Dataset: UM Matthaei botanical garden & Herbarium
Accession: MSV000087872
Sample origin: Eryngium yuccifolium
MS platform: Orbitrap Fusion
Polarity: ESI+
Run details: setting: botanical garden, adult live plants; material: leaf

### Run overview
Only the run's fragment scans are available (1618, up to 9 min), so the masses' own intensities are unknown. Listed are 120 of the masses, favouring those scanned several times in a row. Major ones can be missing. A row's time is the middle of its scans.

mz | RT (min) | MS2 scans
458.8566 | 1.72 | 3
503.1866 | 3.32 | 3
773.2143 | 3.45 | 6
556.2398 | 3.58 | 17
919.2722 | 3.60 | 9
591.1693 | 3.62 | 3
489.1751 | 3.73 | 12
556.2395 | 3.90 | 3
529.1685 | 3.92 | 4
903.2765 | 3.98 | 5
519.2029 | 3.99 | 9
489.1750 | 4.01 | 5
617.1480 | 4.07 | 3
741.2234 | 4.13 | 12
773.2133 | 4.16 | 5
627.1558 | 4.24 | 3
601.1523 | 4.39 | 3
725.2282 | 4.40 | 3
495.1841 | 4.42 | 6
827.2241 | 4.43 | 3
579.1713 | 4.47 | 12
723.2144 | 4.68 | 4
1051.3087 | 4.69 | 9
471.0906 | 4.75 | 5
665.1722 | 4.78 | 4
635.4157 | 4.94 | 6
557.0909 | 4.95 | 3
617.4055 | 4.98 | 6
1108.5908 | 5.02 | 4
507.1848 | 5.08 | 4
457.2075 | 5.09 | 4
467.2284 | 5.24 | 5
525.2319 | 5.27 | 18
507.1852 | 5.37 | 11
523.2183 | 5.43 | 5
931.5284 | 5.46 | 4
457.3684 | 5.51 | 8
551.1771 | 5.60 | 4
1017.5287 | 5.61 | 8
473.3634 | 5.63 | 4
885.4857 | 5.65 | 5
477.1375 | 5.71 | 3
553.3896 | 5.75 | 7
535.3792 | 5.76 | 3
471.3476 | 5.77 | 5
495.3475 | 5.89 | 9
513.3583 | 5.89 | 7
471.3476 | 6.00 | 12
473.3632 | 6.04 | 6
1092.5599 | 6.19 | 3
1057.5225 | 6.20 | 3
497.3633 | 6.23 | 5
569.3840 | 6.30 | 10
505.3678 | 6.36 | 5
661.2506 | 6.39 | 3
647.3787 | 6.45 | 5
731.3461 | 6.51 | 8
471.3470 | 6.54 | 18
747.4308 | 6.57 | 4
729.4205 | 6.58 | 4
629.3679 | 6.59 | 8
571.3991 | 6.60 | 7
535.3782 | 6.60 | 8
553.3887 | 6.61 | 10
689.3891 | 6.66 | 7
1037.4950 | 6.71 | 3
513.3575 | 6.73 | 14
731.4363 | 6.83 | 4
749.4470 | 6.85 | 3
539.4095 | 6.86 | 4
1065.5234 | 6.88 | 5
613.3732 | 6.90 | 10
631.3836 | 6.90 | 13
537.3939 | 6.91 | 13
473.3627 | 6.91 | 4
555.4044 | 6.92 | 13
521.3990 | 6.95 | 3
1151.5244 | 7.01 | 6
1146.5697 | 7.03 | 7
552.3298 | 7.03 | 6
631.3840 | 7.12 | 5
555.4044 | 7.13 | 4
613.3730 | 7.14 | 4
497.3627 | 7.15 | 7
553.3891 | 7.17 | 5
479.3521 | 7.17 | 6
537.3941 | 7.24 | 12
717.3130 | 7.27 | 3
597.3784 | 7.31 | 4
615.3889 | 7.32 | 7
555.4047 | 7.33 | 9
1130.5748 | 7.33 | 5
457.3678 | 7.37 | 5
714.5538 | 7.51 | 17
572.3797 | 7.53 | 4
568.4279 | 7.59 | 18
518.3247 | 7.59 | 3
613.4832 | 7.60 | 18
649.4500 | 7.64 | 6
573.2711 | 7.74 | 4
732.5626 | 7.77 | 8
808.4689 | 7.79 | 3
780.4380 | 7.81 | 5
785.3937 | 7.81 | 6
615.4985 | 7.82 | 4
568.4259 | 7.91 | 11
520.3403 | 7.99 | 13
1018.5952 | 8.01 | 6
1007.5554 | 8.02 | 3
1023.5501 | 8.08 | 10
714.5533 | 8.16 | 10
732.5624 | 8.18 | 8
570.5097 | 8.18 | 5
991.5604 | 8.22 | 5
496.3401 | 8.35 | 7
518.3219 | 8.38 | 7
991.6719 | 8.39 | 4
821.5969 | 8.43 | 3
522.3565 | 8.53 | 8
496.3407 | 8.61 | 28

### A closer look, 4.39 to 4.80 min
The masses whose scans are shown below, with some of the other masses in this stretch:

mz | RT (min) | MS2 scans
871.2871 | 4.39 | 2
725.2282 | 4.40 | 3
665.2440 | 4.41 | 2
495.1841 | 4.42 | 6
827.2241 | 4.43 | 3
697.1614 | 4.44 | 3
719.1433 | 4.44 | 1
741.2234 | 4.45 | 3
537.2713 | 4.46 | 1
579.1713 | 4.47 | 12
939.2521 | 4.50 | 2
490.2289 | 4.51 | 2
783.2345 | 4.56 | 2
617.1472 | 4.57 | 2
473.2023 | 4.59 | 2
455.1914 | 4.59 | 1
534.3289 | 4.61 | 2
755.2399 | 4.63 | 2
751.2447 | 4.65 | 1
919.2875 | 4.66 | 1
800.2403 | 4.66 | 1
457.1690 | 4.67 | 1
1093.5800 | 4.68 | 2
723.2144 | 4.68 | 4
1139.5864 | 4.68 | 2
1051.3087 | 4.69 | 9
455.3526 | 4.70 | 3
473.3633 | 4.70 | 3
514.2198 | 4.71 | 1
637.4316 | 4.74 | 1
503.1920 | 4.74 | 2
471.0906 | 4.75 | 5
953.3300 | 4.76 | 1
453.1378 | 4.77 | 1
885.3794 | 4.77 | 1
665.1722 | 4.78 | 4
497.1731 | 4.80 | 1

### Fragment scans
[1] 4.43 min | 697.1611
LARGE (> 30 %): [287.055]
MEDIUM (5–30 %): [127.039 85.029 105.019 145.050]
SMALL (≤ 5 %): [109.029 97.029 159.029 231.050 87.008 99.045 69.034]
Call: Composition C30H33O19+; not identified further. Estimated probability 1.00. Class: Flavonoids.
Annotated peaks:
- 85.029: C4H5O2+
- 97.029: C5H5O2+
- 105.019: C3H5O4+
- 109.029: C6H5O2+
- 127.039: C6H7O3+
- 145.050: C6H9O4+
- 287.055: C15H11O6+

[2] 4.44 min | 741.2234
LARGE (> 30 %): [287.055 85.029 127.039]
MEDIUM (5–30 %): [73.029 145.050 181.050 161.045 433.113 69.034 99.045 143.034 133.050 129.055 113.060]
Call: [M+H]+ of C33H40O19; probably Grosvenorine, CC1OC(Oc2c(-c3ccc(O)cc3)oc3cc(OC4OC(C)C(O)C(O)C4OC4OC(CO)C(O)C(O)C4O)cc(O)c3c2=O)C(O)C(O)C1O or a near isomer. Estimated probability 0.89.
Annotated peaks:
- 69.034: C4H5O+
- 73.029: C3H5O2+
- 85.029: C4H5O2+
- 99.045: C5H7O2+
- 113.060: C6H9O2+
- 127.039: C6H7O3+
- 129.055: C6H9O3+
- 133.050: C5H9O4+
- 143.034: C6H7O4+
- 145.050: C6H9O4+
- 161.045: C6H9O5+
- 181.050: C9H9O4+
- 287.055: C15H11O6+
- 433.113: C21H21O10+

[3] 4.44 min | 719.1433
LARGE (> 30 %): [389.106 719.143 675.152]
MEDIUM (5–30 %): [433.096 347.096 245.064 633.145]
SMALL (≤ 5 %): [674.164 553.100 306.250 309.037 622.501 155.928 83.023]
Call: Ion C30H32NaO19+, likely [M+Na]+ of C30H32O19; structure open. Estimated probability 0.96.
Annotated peaks:
- 245.064: C8H14NaO7+
- 347.096: C12H20NaO10+
- 389.106: C14H22NaO11+
- 433.096: C15H22NaO13+
- 633.145: C27H30NaO16+
- 719.143: precursor

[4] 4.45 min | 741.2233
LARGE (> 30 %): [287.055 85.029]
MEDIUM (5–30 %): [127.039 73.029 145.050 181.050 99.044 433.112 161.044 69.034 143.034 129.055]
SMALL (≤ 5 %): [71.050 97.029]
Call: [M+H]+ of C33H40O19; probably Grosvenorine, CC1OC(Oc2c(-c3ccc(O)cc3)oc3cc(OC4OC(C)C(O)C(O)C4OC4OC(CO)C(O)C(O)C4O)cc(O)c3c2=O)C(O)C(O)C1O or a near isomer. Estimated probability 0.89.
Annotated peaks:
- 69.034: C4H5O+
- 71.050: C4H7O+
- 73.029: C3H5O2+
- 85.029: C4H5O2+
- 97.029: C5H5O2+
- 99.044: C5H7O2+
- 127.039: C6H7O3+
- 129.055: C6H9O3+
- 143.034: C6H7O4+
- 145.050: C6H9O4+
- 161.044: C6H9O5+
- 181.050: C9H9O4+
- 287.055: C15H11O6+

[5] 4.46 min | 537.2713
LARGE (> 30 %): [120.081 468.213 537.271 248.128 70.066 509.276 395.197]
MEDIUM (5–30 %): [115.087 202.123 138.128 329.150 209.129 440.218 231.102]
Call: Ion C29H37N4O6+, likely [M+H]+ of C29H36N4O6; structure open. Estimated probability 0.98. Class: Carboxylic acids and derivatives.
Annotated peaks:
- 70.066: C4H8N+
- 115.087: C5H11N2O+
- 120.081: C8H10N+
- 138.128: C9H16N+
- 202.123: C13H16NO+
- 209.129: C11H17N2O2+
- 231.102: C14H15O3+
- 248.128: C14H18NO3+
- 329.150: C18H21N2O4+
- 395.197: C23H27N2O4+
- 440.218: C24H30N3O5+
- 468.213: C25H30N3O6+
- 509.276: C28H37N4O5+
- 537.271: precursor

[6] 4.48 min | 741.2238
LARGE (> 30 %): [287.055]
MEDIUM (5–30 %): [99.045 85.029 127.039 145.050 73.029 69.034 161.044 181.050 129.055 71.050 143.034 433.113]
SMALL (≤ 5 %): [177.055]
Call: [M+H]+ of C33H40O19; probably Grosvenorine, CC1OC(Oc2c(-c3ccc(O)cc3)oc3cc(OC4OC(C)C(O)C(O)C4OC4OC(CO)C(O)C(O)C4O)cc(O)c3c2=O)C(O)C(O)C1O or a near isomer. Estimated probability 0.87.
Annotated peaks:
- 69.034: C4H5O+
- 71.050: C4H7O+
- 73.029: C3H5O2+
- 85.029: C4H5O2+
- 99.045: C5H7O2+
- 127.039: C6H7O3+
- 129.055: C6H9O3+
- 143.034: C6H7O4+
- 145.050: C6H9O4+
- 161.044: C6H9O5+
- 177.055: C10H9O3+
- 181.050: C9H9O4+
- 287.055: C15H11O6+
- 433.113: C21H21O10+

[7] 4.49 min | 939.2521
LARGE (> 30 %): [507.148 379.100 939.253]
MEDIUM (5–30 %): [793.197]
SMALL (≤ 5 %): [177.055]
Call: [M+Na]+ of C43H48O22; a weak lead is COc1cc(C=CC(=O)OCC2OC(OC3C(O)C(C)OC(Oc4cc(O)c5c(=O)c(OC6OC(C)C(O)C(O)C6O)c(-c6ccc(O)cc6)oc5c4)C3O)C(O)C(O)C2O)ccc1O or something close to it. Estimated probability 0.52.
Annotated peaks:
- 177.055: C10H9O3+
- 379.100: C16H20NaO9+
- 507.148: C22H28NaO12+
- 793.197: C37H38NaO18+
- 939.253: precursor
Chance of each structure for C43H48O22 [M+Na]+:
- 0.13 COc1cc(C=CC(=O)OCC2OC(OC3C(O)C(C)OC(Oc4cc(O)c5c(=O)c(OC6OC(C)C(O)C(O)C6O)c(-c6ccc(O)cc6)oc5c4)C3O)C(O)C(O)C2O)ccc1O
- 0.03 COc1cc(C=CC(=O)OCC2OC(OC3C(Oc4cc(O)c5c(=O)c(OC6OC(C)C(O)C(O)C6O)c(-c6ccc(O)cc6)oc5c4)OC(C)C(O)C3O)C(O)C(O)C2O)ccc1O (in silico)
- 0.84 something else

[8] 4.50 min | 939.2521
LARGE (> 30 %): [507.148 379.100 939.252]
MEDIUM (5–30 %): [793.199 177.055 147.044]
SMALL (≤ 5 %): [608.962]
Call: [M+Na]+ of C43H48O22; a weak lead is COc1cc(C=CC(=O)OCC2OC(OC3C(O)C(C)OC(Oc4cc(O)c5c(=O)c(OC6OC(C)C(O)C(O)C6O)c(-c6ccc(O)cc6)oc5c4)C3O)C(O)C(O)C2O)ccc1O or something close to it. Estimated probability 0.52.
Annotated peaks:
- 147.044: C9H7O2+
- 177.055: C10H9O3+
- 379.100: C16H20NaO9+
- 507.148: C22H28NaO12+
- 939.252: precursor
Chance of each structure for C43H48O22 [M+Na]+:
- 0.13 COc1cc(C=CC(=O)OCC2OC(OC3C(O)C(C)OC(Oc4cc(O)c5c(=O)c(OC6OC(C)C(O)C(O)C6O)c(-c6ccc(O)cc6)oc5c4)C3O)C(O)C(O)C2O)ccc1O
- 0.03 COc1cc(C=CC(=O)OCC2OC(OC3C(Oc4cc(O)c5c(=O)c(OC6OC(C)C(O)C(O)C6O)c(-c6ccc(O)cc6)oc5c4)OC(C)C(O)C3O)C(O)C(O)C2O)ccc1O (in silico)
- 0.84 something else

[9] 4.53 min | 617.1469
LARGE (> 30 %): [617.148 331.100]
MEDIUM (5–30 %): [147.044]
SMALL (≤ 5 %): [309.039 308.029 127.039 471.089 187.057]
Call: [M+Na]+ of C27H30O15; probably kaempferol-3-O-rutinoside, CC1OC(OCC2OC(Oc3c(-c4ccc(O)cc4)oc4cc(O)cc(O)c4c3=O)C(O)C(O)C2O)C(O)C(O)C1O or a near isomer. Estimated probability 0.75.
Annotated peaks:
- 147.044: C9H7O2+
- 309.039: C15H10NaO6+
- 331.100: C12H20NaO9+
- 617.148: precursor
Chance of each structure for C27H30O15 [M+Na]+:
- 0.48 kaempferol-3-O-rutinoside, CC1OC(OCC2OC(Oc3c(-c4ccc(O)cc4)oc4cc(O)cc(O)c4c3=O)C(O)C(O)C2O)C(O)C(O)C1O
- 0.08 Kaempferol-7-O-neohesperidoside, CC1OC(OC2C(Oc3c(-c4ccc(O)cc4)oc4cc(O)cc(O)c4c3=O)OC(CO)C(O)C2O)C(O)C(O)C1O
- 0.04 kaempfenol-3-rham(4)-gluc, CC1OC(OC2C(CO)OC(Oc3c(-c4ccc(O)cc4)oc4cc(O)cc(O)c4c3=O)C(O)C2O)C(O)C(O)C1O
- 0.40 something else

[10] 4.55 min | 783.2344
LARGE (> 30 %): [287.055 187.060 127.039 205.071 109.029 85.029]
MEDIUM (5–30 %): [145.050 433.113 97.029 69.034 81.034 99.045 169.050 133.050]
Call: Ion C35H43O20+, likely [M+H]+ of C35H42O20; structure open. Estimated probability 1.00. Class: Flavonoids.
Annotated peaks:
- 69.034: C4H5O+
- 81.034: C5H5O+
- 85.029: C4H5O2+
- 97.029: C5H5O2+
- 99.045: C5H7O2+
- 109.029: C6H5O2+
- 127.039: C6H7O3+
- 133.050: C5H9O4+
- 145.050: C6H9O4+
- 169.050: C8H9O4+
- 187.060: C8H11O5+
- 205.071: C8H13O6+
- 287.055: C15H11O6+
- 433.113: C21H21O10+
Chance of each structure for C35H42O20 [M+H]+:
- 0.13 CC(=O)OCC1OC(OC2C(O)C(C)OC(Oc3c(-c4ccc(O)cc4)oc4cc(OC5OC(C)C(O)C(O)C5O)cc(O)c4c3=O)C2O)C(O)C(O)C1O (in silico)
- 0.03 CC(=O)OCC1OC(Oc2c(-c3ccc(O)cc3)oc3cc(OC4OC(C)C(O)C(O)C4O)cc(O)c3c2=O)C(OC2OC(C)C(O)C(O)C2O)C(O)C1O
- 0.84 something else

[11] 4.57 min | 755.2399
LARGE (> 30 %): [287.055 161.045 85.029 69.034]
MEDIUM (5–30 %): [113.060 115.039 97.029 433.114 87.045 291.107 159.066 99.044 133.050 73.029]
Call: Ion C34H43O19+, likely [M+H]+ of C34H42O19; structure open. Estimated probability 0.98. Class: Flavonoids.
Annotated peaks:
- 69.034: C4H5O+
- 73.029: C3H5O2+
- 85.029: C4H5O2+
- 87.045: C4H7O2+
- 97.029: C5H5O2+
- 99.044: C5H7O2+
- 113.060: C6H9O2+
- 115.039: C5H7O3+
- 133.050: C5H9O4+
- 159.066: C7H11O4+
- 161.045: C6H9O5+
- 287.055: C15H11O6+
- 433.114: C21H21O10+

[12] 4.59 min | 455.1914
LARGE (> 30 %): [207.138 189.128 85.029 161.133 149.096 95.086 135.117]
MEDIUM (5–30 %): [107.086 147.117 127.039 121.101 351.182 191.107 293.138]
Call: Tentative composition C22H31O10+. Estimated probability 0.86.
Annotated peaks:
- 85.029: C4H5O2+
- 95.086: C7H11+
- 107.086: C8H11+
- 121.101: C9H13+
- 127.039: C6H7O3+
- 135.117: C10H15+
- 147.117: C11H15+
- 149.096: C10H13O+
- 161.133: C12H17+
- 189.128: C13H17O+
- 191.107: C12H15O2+
- 207.138: C13H19O2+
- 351.182: C19H27O6+

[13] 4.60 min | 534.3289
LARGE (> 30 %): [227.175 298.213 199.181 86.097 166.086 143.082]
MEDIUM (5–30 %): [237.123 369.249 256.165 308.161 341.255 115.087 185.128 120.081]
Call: Ion C27H44N5O6+, likely [M+H]+ of C27H43N5O6; structure open. Estimated probability 1.00. Class: Polypeptides.
Annotated peaks:
- 86.097: C5H12N+
- 115.087: C5H11N2O+
- 120.081: C8H10N+
- 143.082: C6H11N2O2+
- 166.086: C9H12NO2+
- 185.128: C9H17N2O2+
- 199.181: C11H23N2O+
- 227.175: C12H23N2O2+
- 237.123: C12H17N2O3+
- 298.213: C15H28N3O3+
- 308.161: C15H22N3O4+
- 341.255: C17H33N4O3+
Chance of each structure for C27H43N5O6 [M+H]+:
- 0.08 CC(C)CC(N)C(=O)NC(CC(C)C)C(=O)NC(C)C(=O)NC(C)C(=O)NC(Cc1ccccc1)C(=O)O (in silico)
- 0.03 CCC(C)C(N)C(=O)NC(CC(C)C)C(=O)NC(C)C(=O)NC(C)C(=O)NC(Cc1ccccc1)C(=O)O (in silico)
- 0.89 something else

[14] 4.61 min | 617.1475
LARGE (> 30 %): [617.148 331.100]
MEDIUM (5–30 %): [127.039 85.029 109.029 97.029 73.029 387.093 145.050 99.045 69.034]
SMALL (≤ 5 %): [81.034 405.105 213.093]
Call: [M+Na]+ of C27H30O15; a weak lead is Multiflorin B, CC1OC(Oc2c(-c3ccc(O)cc3)oc3cc(O)cc(O)c3c2=O)C(O)C(O)C1OC1OC(CO)C(O)C(O)C1O or something close to it. Estimated probability 0.51.
Annotated peaks:
- 69.034: C4H5O+
- 73.029: C3H5O2+
- 81.034: C5H5O+
- 85.029: C4H5O2+
- 97.029: C5H5O2+
- 99.045: C5H7O2+
- 109.029: C6H5O2+
- 127.039: C6H7O3+
- 145.050: C6H9O4+
- 331.100: C12H20NaO9+
- 387.093: C16H19O11+
- 405.105: C16H21O12+
- 617.148: precursor

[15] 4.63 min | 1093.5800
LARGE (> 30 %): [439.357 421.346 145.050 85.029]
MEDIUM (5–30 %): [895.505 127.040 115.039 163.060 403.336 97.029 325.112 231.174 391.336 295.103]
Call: Ion C53H89O23+, likely [M+H]+ of C53H88O23; structure open. Estimated probability 0.97. Class: Prenol lipids.
Annotated peaks:
- 85.029: C4H5O2+
- 97.029: C5H5O2+
- 115.039: C5H7O3+
- 127.040: C6H7O3+
- 145.050: C6H9O4+
- 163.060: C6H11O5+
- 231.174: C16H23O+
- 295.103: C11H19O9+
- 403.336: C30H43+
- 421.346: C30H45O+
- 895.505: C47H75O16+

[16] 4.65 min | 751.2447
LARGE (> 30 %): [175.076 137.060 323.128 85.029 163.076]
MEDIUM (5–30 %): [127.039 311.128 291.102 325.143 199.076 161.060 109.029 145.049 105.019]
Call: Tentative composition C35H43O18+. Estimated probability 0.77.
Annotated peaks:
- 85.029: C4H5O2+
- 105.019: C3H5O4+
- 109.029: C6H5O2+
- 127.039: C6H7O3+
- 137.060: C8H9O2+
- 145.049: C6H9O4+
- 161.060: C10H9O2+
- 163.076: C10H11O2+
- 175.076: C11H11O2+
- 199.076: C13H11O2+
- 291.102: C19H15O3+
- 311.128: C19H19O4+
- 323.128: C20H19O4+

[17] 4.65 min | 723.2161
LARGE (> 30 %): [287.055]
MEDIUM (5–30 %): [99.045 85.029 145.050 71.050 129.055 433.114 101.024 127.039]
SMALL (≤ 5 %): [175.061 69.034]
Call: Ion C33H39O18+, likely [M+H]+ of C33H38O18; structure open. Estimated probability 0.95.
Annotated peaks:
- 71.050: C4H7O+
- 85.029: C4H5O2+
- 99.045: C5H7O2+
- 101.024: C4H5O3+
- 127.039: C6H7O3+
- 129.055: C6H9O3+
- 145.050: C6H9O4+
- 287.055: C15H11O6+
- 433.114: C21H21O10+
Chance of each structure for C33H38O18 [M+H]+:
- 0.19 CC1OC(Oc2cc(O)c3c(=O)c(OC4OC(C)C(OC(=O)CC(C)(O)CC(=O)O)C(O)C4O)c(-c4ccc(O)cc4)oc3c2)C(O)C(O)C1O (in silico)
- 0.81 something else

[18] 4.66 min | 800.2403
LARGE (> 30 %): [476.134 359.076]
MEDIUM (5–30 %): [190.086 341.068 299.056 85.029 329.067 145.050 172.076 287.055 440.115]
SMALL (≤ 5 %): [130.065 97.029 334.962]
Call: Precursor loses C12H20O10 to 476.134. By mass alone: 145.050 C6H9O4+, 85.029 C4H5O2+.

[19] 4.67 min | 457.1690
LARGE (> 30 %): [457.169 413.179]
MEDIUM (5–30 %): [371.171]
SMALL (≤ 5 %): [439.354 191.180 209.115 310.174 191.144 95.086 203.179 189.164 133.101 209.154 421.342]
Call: Ion C19H30NaO11+, likely [M+Na]+ of C19H30O11; structure open. Estimated probability 0.87.
Annotated peaks:
- 191.180: C14H23+
- 209.115: C10H18NaO3+
- 371.171: C18H27O8+
- 413.179: C18H30NaO9+
- 457.169: precursor

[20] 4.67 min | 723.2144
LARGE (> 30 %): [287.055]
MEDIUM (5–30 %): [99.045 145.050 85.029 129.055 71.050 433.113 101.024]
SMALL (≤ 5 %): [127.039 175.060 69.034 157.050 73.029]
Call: Ion C33H39O18+, likely [M+H]+ of C33H38O18; structure open. Estimated probability 0.95. Class: Flavonoids.
Annotated peaks:
- 71.050: C4H7O+
- 85.029: C4H5O2+
- 99.045: C5H7O2+
- 101.024: C4H5O3+
- 127.039: C6H7O3+
- 129.055: C6H9O3+
- 145.050: C6H9O4+
- 175.060: C7H11O5+
- 287.055: C15H11O6+
- 433.113: C21H21O10+
Chance of each structure for C33H38O18 [M+H]+:
- 0.19 CC1OC(Oc2cc(O)c3c(=O)c(OC4OC(C)C(OC(=O)CC(C)(O)CC(=O)O)C(O)C4O)c(-c4ccc(O)cc4)oc3c2)C(O)C(O)C1O (in silico)
- 0.81 something else

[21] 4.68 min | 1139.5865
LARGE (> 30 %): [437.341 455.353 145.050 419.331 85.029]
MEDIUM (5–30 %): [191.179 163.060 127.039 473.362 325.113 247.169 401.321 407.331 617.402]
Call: Ion C54H91O25+, likely [M+H]+ of C54H90O25; structure open. Estimated probability 0.97.
Annotated peaks:
- 85.029: C4H5O2+
- 127.039: C6H7O3+
- 145.050: C6H9O4+
- 163.060: C6H11O5+
- 191.179: C14H23+
- 325.113: C12H21O10+
- 401.321: C30H41+
- 407.331: C29H43O+
- 419.331: C30H43O+
- 437.341: C30H45O2+
- 455.353: C30H47O3+

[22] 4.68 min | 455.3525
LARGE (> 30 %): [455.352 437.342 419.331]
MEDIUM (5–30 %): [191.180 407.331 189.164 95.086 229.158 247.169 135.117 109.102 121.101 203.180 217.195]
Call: Composition C30H47O3+; not identified further. Estimated probability 1.00. Class: Prenol lipids.
Annotated peaks:
- 95.086: C7H11+
- 109.102: C8H13+
- 121.101: C9H13+
- 135.117: C10H15+
- 189.164: C14H21+
- 191.180: C14H23+
- 203.180: C15H23+
- 217.195: C16H25+
- 229.158: C16H21O+
- 247.169: C16H23O2+
- 407.331: C29H43O+
- 419.331: C30H43O+
- 437.342: C30H45O2+
- 455.352: precursor

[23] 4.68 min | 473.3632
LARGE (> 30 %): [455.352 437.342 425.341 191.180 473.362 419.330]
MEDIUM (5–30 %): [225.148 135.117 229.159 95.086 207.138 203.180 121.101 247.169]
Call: Composition C30H49O4+; not identified further. Estimated probability 1.00.
Annotated peaks:
- 95.086: C7H11+
- 121.101: C9H13+
- 135.117: C10H15+
- 191.180: C14H23+
- 203.180: C15H23+
- 207.138: C13H19O2+
- 225.148: C13H21O3+
- 229.159: C16H21O+
- 247.169: C16H23O2+
- 437.342: C30H45O2+
- 455.352: C30H47O3+
- 473.362: precursor

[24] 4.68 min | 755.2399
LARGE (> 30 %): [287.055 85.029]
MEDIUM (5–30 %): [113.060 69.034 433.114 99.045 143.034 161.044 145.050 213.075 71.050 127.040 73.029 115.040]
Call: Ion C34H43O19+, likely [M+H]+ of C34H42O19; structure open. Estimated probability 0.99.
Annotated peaks:
- 69.034: C4H5O+
- 71.050: C4H7O+
- 73.029: C3H5O2+
- 85.029: C4H5O2+
- 99.045: C5H7O2+
- 113.060: C6H9O2+
- 115.040: C5H7O3+
- 127.040: C6H7O3+
- 143.034: C6H7O4+
- 145.050: C6H9O4+
- 161.044: C6H9O5+
- 287.055: C15H11O6+
- 433.114: C21H21O10+

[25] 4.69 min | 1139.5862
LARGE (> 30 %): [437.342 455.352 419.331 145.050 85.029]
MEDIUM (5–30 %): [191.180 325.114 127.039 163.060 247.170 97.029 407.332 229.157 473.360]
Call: Ion C54H91O25+, likely [M+H]+ of C54H90O25; structure open. Estimated probability 0.99.
Annotated peaks:
- 85.029: C4H5O2+
- 97.029: C5H5O2+
- 127.039: C6H7O3+
- 145.050: C6H9O4+
- 163.060: C6H11O5+
- 191.180: C14H23+
- 247.170: C16H23O2+
- 325.114: C12H21O10+
- 407.332: C29H43O+
- 419.331: C30H43O+
- 437.342: C30H45O2+
- 455.352: C30H47O3+

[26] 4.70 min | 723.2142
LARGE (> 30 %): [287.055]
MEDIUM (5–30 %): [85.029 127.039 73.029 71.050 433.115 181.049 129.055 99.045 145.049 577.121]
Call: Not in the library, but it fragments like Grosvenorine (CC1OC(Oc2c(-c3ccc(O)cc3)oc3cc(OC4OC(C)C(O)C(O)C4OC4OC(CO)C(O)C(O)C4O)cc(O)c3c2=O)C(O)C(O)C1O) offset by -18.0106 = -H2O. (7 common, 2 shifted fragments) Ion formula C33H39O18+. The scaffold is a hypothesis.
Annotated peaks:
- 71.050: C4H7O+
- 85.029: C4H5O2+
- 127.039: C6H7O3+
- 129.055: C6H9O3+
- 145.049: C6H9O4+
- 287.055: C15H11O6+
- 433.115: C21H21O10+

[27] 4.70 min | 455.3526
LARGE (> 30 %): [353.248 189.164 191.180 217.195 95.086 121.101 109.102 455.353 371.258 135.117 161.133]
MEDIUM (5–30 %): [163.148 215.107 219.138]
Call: Composition C30H47O3+; not identified further. Estimated probability 1.00.
Annotated peaks:
- 95.086: C7H11+
- 109.102: C8H13+
- 121.101: C9H13+
- 135.117: C10H15+
- 161.133: C12H17+
- 163.148: C12H19+
- 189.164: C14H21+
- 191.180: C14H23+
- 215.107: C14H15O2+
- 217.195: C16H25+
- 219.138: C14H19O2+
- 353.248: C24H33O2+
- 371.258: C24H35O3+
- 455.353: precursor

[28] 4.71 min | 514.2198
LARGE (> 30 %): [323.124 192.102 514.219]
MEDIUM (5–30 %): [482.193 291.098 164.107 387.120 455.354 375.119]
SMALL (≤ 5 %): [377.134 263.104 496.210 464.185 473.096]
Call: Tentative composition C26H32N3O8+. Estimated probability 0.51.
Annotated peaks:
- 164.107: C10H14NO+
- 192.102: C11H14NO2+
- 291.098: C14H15N2O5+
- 323.124: C15H19N2O6+
- 375.119: C18H19N2O7+
- 387.120: C19H19N2O7+
- 482.193: C25H28N3O7+
- 514.219: precursor

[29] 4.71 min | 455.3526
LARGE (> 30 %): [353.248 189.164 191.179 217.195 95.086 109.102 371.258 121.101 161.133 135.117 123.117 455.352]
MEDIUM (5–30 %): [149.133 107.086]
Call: Composition C30H47O3+; not identified further. Estimated probability 1.00.
Annotated peaks:
- 95.086: C7H11+
- 107.086: C8H11+
- 109.102: C8H13+
- 121.101: C9H13+
- 123.117: C9H15+
- 135.117: C10H15+
- 149.133: C11H17+
- 161.133: C12H17+
- 189.164: C14H21+
- 191.179: C14H23+
- 217.195: C16H25+
- 353.248: C24H33O2+
- 455.352: precursor

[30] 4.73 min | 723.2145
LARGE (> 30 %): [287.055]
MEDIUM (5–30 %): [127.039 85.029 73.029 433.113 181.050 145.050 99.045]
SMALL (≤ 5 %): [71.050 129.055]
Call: Level 3: related to the [M+H]+ ion of Kaempferol-3-Rhamnoside-4''-Rhamnoside-7-Rhamnoside, CC1OC(Oc2cc(O)c3c(=O)c(OC4OC(C)C(OC5OC(C)C(O)C(O)C5O)C(O)C4O)c(-c4ccc(O)cc4)oc3c2)C(O)C(O)C1O, with -H2 (-2.0157 Da). (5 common, 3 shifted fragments) Formula C33H38O18, [M+H]+. The link is tentative.
Annotated peaks:
- 71.050: C4H7O+
- 85.029: C4H5O2+
- 127.039: C6H7O3+
- 129.055: C6H9O3+
- 145.050: C6H9O4+
- 287.055: C15H11O6+
- 433.113: C21H21O10+

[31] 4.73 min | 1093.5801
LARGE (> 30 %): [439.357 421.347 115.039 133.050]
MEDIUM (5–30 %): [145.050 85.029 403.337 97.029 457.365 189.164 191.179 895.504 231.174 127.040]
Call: Ion C53H89O23+, likely [M+H]+ of C53H88O23; structure open. Estimated probability 0.96. Class: Prenol lipids.
Annotated peaks:
- 85.029: C4H5O2+
- 97.029: C5H5O2+
- 115.039: C5H7O3+
- 127.040: C6H7O3+
- 133.050: C5H9O4+
- 145.050: C6H9O4+
- 189.164: C14H21+
- 191.179: C14H23+
- 403.337: C30H43+
- 421.347: C30H45O+
- 439.357: C30H47O2+

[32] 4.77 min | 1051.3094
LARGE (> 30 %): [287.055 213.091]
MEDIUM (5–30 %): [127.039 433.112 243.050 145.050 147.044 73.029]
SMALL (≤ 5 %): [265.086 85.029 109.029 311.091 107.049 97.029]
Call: By mass alone: 127.039 C6H7O3+, 73.029 C3H5O2+.

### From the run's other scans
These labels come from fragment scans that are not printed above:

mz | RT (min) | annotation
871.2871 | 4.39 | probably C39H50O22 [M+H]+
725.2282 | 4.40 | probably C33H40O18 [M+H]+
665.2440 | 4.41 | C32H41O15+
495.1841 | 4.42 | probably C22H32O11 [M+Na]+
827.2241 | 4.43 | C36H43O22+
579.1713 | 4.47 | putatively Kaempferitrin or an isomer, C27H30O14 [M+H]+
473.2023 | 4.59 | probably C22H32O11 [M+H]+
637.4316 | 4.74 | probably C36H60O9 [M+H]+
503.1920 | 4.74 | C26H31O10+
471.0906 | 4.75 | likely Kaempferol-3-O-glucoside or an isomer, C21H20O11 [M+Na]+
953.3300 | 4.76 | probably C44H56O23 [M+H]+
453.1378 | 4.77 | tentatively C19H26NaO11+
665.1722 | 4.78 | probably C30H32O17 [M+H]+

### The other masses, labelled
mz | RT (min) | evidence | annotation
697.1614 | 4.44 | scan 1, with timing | probably [M+H]+ of the molecule that gives 719.1433 (C30H32O19)
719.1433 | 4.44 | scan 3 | probably C30H32O19 [M+Na]+
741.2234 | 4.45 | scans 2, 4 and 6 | likely Grosvenorine or an isomer, C33H40O19 [M+H]+
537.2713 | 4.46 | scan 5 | probably C29H36N4O6 [M+H]+
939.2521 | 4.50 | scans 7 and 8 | tentatively COc1cc(C=CC(=O)OCC2OC(OC3C(O)C(C)OC(Oc4cc(O)c5c(=O)c(OC6OC(C)C(O)C(O)C6O)c(-c6ccc(O)cc6)oc5c4)C3O)C(O)C(O)C2O)ccc1O or an isomer, C43H48O22 [M+Na]+
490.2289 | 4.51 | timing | probably [M+NH4]+ of the molecule that gives 473.2023 (C22H32O11)
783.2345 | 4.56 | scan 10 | probably C35H42O20 [M+H]+
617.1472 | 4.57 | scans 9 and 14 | likely kaempferol-3-O-rutinoside or an isomer, C27H30O15 [M+Na]+
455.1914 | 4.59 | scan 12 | tentatively C22H31O10+
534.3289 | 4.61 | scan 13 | probably C27H43N5O6 [M+H]+
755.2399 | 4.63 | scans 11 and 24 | probably C34H42O19 [M+H]+
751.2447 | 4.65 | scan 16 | tentatively C35H43O18+
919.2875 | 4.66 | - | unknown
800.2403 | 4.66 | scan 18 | unknown
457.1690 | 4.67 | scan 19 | probably C19H30O11 [M+Na]+
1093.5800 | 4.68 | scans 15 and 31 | probably C53H88O23 [M+H]+
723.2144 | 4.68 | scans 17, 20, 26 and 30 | probably C33H38O18 [M+H]+
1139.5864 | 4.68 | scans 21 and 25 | probably C54H90O25 [M+H]+
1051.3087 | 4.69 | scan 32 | unknown
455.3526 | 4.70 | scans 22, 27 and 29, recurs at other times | C30H47O3+ (perhaps background, or a peak's tail)
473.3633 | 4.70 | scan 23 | C30H49O4+
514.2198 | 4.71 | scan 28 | tentatively C26H32N3O8+
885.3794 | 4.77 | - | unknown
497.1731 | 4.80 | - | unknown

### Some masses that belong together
- At 4.44 min, 2 masses probably come from one molecule, C30H32O19: 719.1433 [M+Na]+ and 697.1614 [M+H]+.
- At 4.59 min, 2 masses probably come from one molecule, C22H32O11: 473.2023 [M+H]+ and 490.2289 [M+NH4]+.